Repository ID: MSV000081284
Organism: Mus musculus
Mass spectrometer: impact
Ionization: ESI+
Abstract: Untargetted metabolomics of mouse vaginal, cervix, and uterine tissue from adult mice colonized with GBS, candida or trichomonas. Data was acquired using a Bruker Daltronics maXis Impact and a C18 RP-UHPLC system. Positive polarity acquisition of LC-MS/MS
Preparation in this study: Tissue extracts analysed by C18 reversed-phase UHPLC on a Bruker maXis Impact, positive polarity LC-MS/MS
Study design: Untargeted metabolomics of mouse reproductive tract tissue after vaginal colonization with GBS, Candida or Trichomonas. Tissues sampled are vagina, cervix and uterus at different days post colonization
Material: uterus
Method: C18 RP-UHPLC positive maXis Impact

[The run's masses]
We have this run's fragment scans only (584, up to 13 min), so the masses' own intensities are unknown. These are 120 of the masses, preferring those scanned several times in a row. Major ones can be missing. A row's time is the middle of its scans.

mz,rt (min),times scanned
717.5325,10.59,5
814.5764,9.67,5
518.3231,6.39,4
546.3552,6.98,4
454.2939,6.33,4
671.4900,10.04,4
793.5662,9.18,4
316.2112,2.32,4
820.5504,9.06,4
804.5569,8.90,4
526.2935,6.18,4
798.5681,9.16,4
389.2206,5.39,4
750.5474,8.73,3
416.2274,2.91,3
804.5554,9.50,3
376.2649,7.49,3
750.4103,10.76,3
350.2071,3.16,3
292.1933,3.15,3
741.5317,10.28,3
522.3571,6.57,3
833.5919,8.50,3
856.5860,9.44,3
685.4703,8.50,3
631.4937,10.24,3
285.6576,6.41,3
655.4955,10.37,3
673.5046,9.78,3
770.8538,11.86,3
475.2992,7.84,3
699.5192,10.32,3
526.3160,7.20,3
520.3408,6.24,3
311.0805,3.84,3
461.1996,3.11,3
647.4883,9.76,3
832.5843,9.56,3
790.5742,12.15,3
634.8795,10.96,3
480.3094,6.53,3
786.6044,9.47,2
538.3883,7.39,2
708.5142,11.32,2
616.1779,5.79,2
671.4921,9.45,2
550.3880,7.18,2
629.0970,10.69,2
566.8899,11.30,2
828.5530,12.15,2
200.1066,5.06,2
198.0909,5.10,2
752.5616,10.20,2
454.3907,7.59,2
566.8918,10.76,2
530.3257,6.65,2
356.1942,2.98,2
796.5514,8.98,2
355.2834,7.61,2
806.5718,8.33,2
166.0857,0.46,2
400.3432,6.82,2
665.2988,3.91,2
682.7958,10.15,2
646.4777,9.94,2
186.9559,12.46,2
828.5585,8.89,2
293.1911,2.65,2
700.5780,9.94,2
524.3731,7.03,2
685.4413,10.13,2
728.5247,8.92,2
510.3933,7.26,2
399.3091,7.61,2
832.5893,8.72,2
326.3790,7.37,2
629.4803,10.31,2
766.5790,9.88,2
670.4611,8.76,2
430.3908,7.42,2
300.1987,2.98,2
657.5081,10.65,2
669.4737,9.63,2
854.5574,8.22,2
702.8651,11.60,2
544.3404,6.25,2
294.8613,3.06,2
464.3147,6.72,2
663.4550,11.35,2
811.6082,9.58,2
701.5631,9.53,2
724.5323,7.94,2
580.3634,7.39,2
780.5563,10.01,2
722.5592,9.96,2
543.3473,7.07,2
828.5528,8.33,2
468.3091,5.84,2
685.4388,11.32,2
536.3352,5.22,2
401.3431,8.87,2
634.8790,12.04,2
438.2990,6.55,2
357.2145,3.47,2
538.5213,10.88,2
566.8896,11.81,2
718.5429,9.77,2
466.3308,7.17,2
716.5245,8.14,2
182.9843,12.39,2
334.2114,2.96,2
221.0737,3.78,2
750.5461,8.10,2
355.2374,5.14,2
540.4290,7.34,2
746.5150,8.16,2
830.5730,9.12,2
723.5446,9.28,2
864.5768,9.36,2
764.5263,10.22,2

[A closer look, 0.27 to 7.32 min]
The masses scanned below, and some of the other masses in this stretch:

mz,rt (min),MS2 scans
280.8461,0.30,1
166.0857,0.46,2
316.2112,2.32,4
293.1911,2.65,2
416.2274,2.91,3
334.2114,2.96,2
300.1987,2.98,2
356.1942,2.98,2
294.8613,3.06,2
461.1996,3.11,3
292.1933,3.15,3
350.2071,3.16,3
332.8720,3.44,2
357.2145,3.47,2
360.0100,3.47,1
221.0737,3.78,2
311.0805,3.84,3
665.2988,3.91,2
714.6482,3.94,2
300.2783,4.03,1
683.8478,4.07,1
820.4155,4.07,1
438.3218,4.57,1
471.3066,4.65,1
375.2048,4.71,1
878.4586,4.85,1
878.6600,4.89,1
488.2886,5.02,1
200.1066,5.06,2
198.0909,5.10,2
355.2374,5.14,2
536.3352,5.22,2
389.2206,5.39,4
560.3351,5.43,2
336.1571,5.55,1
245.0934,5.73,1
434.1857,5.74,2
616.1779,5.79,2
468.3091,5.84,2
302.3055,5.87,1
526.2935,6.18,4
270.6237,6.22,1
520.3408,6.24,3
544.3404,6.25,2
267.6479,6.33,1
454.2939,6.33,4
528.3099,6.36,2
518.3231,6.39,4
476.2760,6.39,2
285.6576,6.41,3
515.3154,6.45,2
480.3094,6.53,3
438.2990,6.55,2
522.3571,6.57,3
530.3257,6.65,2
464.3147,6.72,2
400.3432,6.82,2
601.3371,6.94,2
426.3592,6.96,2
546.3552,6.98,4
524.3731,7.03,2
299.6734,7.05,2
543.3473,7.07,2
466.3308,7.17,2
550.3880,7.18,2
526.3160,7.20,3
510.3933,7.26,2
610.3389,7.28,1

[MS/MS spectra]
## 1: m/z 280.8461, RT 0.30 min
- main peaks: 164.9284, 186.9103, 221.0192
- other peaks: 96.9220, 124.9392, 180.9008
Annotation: Reads as inorganic or metal-containing ion.

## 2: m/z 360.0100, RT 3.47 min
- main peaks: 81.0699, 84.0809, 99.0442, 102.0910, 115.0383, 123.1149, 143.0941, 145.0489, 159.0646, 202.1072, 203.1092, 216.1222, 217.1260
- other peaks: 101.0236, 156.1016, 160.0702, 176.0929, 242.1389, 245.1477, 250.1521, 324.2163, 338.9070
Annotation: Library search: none. No formula scored well. Small ions: 115.0383 C5H7O3+, 101.0236 C4H5O3+, 99.0442 C5H7O2+, 84.0809 C5H10N+, 81.0699 C6H9+.

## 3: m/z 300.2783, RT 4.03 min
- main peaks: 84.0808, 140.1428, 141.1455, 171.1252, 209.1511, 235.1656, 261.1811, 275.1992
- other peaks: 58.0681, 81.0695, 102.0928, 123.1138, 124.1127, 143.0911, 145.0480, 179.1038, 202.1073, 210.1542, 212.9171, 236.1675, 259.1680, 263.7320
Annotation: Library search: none. No formula scored well. Small ions: 84.0808 C5H10N+, 81.0695 C6H9+.

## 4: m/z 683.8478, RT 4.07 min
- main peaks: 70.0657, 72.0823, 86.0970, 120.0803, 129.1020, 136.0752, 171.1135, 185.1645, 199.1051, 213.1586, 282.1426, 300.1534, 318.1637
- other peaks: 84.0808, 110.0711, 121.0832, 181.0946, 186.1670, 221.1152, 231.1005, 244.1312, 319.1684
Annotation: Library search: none. No formula scored well. Small ions: 120.0803 C8H10N+, 86.0970 C5H12N+, 84.0808 C5H10N+, 70.0657 C4H8N+.

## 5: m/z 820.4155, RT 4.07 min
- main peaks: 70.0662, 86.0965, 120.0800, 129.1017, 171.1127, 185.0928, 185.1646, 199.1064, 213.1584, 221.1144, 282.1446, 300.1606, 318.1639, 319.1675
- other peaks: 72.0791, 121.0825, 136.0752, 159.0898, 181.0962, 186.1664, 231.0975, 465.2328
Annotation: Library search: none. No formula scored well. Small ions: 120.0800 C8H10N+, 86.0965 C5H12N+.

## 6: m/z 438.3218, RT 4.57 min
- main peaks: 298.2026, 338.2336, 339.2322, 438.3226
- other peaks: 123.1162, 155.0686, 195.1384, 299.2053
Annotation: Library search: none. Ranked ion formulas (unconfirmed): C25H44NO5+, score 0.81. Small ions: 123.1162 C9H15+.

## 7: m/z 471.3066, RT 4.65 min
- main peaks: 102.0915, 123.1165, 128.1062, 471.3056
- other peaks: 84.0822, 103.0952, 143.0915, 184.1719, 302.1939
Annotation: Ion C24H43N2O7+, likely [M+H]+ of C24H42N2O7; structure open.

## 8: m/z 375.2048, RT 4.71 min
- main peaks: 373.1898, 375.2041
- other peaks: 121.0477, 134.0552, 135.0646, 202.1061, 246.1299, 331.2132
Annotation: Ion formula probably C24H27N2O2+. This scan alone may not settle the call.

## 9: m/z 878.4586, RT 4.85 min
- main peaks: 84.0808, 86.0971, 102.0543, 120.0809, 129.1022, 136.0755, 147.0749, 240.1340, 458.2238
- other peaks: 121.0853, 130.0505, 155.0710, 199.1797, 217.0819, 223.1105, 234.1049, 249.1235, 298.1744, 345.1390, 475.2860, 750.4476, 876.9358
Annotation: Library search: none. No formula scored well. Small ions: 155.0710 C8H11O3+, 120.0809 C8H10N+, 102.0543 C4H8NO2+, 86.0971 C5H12N+, 84.0808 C5H10N+.

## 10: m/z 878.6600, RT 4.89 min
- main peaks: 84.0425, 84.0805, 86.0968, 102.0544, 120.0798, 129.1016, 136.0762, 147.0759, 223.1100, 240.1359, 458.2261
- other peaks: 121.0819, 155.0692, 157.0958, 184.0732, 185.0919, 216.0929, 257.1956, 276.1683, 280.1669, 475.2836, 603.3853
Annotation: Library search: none. No formula scored well. Small ions: 147.0759 C5H11N2O3+, 136.0762 C8H10NO+, 102.0544 C4H8NO2+, 86.0968 C5H12N+, 84.0805 C5H10N+.

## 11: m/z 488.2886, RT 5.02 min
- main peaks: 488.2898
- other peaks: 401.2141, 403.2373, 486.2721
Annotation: Ion formula probably C28H39N3NaO3+.

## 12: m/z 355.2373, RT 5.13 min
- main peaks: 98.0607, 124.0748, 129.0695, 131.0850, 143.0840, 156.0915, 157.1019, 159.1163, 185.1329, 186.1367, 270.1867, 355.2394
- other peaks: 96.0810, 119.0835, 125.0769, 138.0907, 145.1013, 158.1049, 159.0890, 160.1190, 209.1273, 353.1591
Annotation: Ion formula probably C22H31N2O2+.

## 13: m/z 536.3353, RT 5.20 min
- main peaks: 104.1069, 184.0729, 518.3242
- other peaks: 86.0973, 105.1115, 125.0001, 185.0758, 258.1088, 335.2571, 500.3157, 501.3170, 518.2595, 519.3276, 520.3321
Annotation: Ion C26H51NO8P+, likely [M+H]+ of C26H50NO8P; structure open.

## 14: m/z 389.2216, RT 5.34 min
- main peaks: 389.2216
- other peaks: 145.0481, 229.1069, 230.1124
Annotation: Ion formula probably C23H30N2NaO2+. This scan alone may not settle the call.

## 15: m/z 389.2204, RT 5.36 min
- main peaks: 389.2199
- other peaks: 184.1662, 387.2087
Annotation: Ion formula probably C21H25N8+. This scan alone may not settle the call.

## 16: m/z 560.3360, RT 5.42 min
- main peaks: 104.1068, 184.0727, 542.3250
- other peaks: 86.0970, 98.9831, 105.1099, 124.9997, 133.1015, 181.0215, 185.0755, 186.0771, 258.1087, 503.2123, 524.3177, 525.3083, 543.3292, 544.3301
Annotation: Ion C28H51NO8P+, likely [M+H]+ of C28H50NO8P; structure open. Class: Glycerophospholipids.

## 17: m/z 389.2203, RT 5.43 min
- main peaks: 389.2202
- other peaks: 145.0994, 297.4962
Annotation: Ion formula probably C23H30N2NaO2+. This scan alone may not settle the call.

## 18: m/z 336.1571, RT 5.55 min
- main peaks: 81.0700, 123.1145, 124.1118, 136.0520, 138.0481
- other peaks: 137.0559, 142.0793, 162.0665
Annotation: Ion formula probably C15H27ClNO5+.
Chance of each structure for C15H26ClNO5 [M+H]+: 15% CC1(C)CC(OC(=O)CCC(=O)O)CC(C)(C)N1OCCCl (in silico); 85% other

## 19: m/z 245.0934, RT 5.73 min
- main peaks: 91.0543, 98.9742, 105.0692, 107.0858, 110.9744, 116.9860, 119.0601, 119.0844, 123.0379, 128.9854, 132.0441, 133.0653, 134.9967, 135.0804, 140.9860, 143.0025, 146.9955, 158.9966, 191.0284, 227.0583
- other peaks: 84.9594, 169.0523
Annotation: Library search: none. No formula scored well. Small ions: 119.0601 C7H7N2+, 107.0858 C8H11+, 105.0692 C8H9+, 91.0543 C7H7+.

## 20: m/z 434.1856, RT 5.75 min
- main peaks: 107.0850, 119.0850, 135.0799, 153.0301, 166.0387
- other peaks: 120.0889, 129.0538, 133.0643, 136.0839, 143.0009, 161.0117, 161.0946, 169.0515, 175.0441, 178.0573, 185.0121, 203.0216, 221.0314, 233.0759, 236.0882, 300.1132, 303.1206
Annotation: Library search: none. No formula scored well. Small ions: 119.0850 C9H11+, 107.0850 C8H11+.

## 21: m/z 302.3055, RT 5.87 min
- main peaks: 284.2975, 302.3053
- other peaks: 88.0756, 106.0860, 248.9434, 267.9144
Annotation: The ion is C18H40NO2+. This scan alone may not settle the call.

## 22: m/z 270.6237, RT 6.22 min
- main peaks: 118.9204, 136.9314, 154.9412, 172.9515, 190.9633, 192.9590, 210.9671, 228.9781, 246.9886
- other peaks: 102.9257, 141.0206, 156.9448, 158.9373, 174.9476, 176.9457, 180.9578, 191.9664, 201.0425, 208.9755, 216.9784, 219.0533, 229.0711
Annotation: Reads as inorganic or metal-containing ion.

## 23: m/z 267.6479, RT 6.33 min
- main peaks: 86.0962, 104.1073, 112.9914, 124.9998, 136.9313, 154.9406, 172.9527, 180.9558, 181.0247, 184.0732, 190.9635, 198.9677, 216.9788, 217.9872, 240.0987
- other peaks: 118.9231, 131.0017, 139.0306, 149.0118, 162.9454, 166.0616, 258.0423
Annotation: Reads as inorganic or metal-containing ion. This scan alone may not settle the call.

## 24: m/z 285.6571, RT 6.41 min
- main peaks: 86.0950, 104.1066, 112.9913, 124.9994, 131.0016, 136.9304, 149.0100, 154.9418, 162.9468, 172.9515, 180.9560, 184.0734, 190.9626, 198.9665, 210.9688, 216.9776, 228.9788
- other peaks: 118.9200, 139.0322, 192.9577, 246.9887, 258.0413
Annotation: Reads as inorganic or metal-containing ion. This scan alone may not settle the call.

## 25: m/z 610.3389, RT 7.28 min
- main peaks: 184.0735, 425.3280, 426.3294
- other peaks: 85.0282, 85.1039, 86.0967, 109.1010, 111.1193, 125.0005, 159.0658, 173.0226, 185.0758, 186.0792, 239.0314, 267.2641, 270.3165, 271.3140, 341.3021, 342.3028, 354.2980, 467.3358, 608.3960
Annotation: A weak lead: PS 22:1;O, C28H52NO11P, [M+H]+.

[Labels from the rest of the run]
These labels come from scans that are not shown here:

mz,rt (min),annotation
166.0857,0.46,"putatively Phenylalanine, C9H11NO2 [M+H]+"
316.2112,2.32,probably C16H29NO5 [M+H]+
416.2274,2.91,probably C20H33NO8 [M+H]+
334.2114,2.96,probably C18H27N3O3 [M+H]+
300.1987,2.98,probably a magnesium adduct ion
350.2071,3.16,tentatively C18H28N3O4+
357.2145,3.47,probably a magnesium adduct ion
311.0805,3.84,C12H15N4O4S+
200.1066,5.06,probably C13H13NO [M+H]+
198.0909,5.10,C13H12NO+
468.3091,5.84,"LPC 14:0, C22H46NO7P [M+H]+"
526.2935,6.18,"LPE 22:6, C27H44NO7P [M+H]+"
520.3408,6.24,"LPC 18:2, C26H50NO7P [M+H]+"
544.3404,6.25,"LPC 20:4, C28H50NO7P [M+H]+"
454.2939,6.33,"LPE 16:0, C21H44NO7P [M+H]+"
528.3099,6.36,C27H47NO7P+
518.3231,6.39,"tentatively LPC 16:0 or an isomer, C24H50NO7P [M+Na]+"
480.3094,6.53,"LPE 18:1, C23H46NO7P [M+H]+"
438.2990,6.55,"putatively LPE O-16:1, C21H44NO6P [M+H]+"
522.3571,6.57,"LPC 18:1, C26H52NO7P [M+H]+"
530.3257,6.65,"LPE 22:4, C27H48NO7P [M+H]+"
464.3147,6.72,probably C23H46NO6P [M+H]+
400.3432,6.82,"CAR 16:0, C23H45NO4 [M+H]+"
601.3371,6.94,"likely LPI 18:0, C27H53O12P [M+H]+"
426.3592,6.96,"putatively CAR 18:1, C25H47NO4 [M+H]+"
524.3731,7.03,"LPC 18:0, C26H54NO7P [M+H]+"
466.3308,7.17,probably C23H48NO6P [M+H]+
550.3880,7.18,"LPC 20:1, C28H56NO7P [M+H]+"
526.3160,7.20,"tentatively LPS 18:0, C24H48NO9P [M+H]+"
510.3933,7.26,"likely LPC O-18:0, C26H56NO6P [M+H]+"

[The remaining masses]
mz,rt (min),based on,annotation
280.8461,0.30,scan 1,probably an inorganic or metal-containing ion
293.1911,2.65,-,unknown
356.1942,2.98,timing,probably [M+Na]+ of the molecule that gives 334.2114 (C18H27N3O3)
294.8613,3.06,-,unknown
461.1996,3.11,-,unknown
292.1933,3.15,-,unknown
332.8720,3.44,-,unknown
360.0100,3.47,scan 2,unknown
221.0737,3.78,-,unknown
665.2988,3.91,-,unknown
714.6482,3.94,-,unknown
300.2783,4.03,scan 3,unknown
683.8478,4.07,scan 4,unknown
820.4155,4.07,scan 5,unknown
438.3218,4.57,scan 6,unknown
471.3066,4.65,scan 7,probably C24H42N2O7 [M+H]+
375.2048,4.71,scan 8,tentatively C24H27N2O2+
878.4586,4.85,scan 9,unknown
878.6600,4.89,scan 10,unknown
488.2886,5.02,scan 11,tentatively C28H39N3NaO3+
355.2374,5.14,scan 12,tentatively C22H31N2O2+
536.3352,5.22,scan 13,probably C26H50NO8P [M+H]+
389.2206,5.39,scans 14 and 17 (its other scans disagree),tentatively C23H30N2NaO2+
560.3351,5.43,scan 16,probably C28H50NO8P [M+H]+
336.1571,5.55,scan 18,tentatively C15H27ClNO5+
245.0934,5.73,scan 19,unknown
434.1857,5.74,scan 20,unknown
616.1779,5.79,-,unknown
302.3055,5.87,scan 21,probably C18H40NO2+
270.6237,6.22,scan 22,probably an inorganic or metal-containing ion
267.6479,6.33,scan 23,probably an inorganic or metal-containing ion
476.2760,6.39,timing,probably [M+Na]+ of the molecule that gives 454.2939 (LPE 16:0)
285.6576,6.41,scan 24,probably an inorganic or metal-containing ion
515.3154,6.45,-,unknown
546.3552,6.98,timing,probably [M+Na]+ of the molecule that gives 524.3731 (LPC 18:0)
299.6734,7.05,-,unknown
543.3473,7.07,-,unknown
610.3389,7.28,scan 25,"tentatively PS 22:1;O, C28H52NO11P [M+H]+"

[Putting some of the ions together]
- At 2.96 min, 2 masses probably come from one molecule, C18H27N3O3: 334.2114 [M+H]+ and 356.1942 [M+Na]+.
- At 6.33 min, 2 masses probably come from one molecule, LPE 16:0 (C21H44NO7P): 454.2939 [M+H]+ and 476.2760 [M+Na]+.
- At 7.03 min, 2 masses probably come from one molecule, LPC 18:0 (C26H54NO7P): 524.3731 [M+H]+ and 546.3552 [M+Na]+.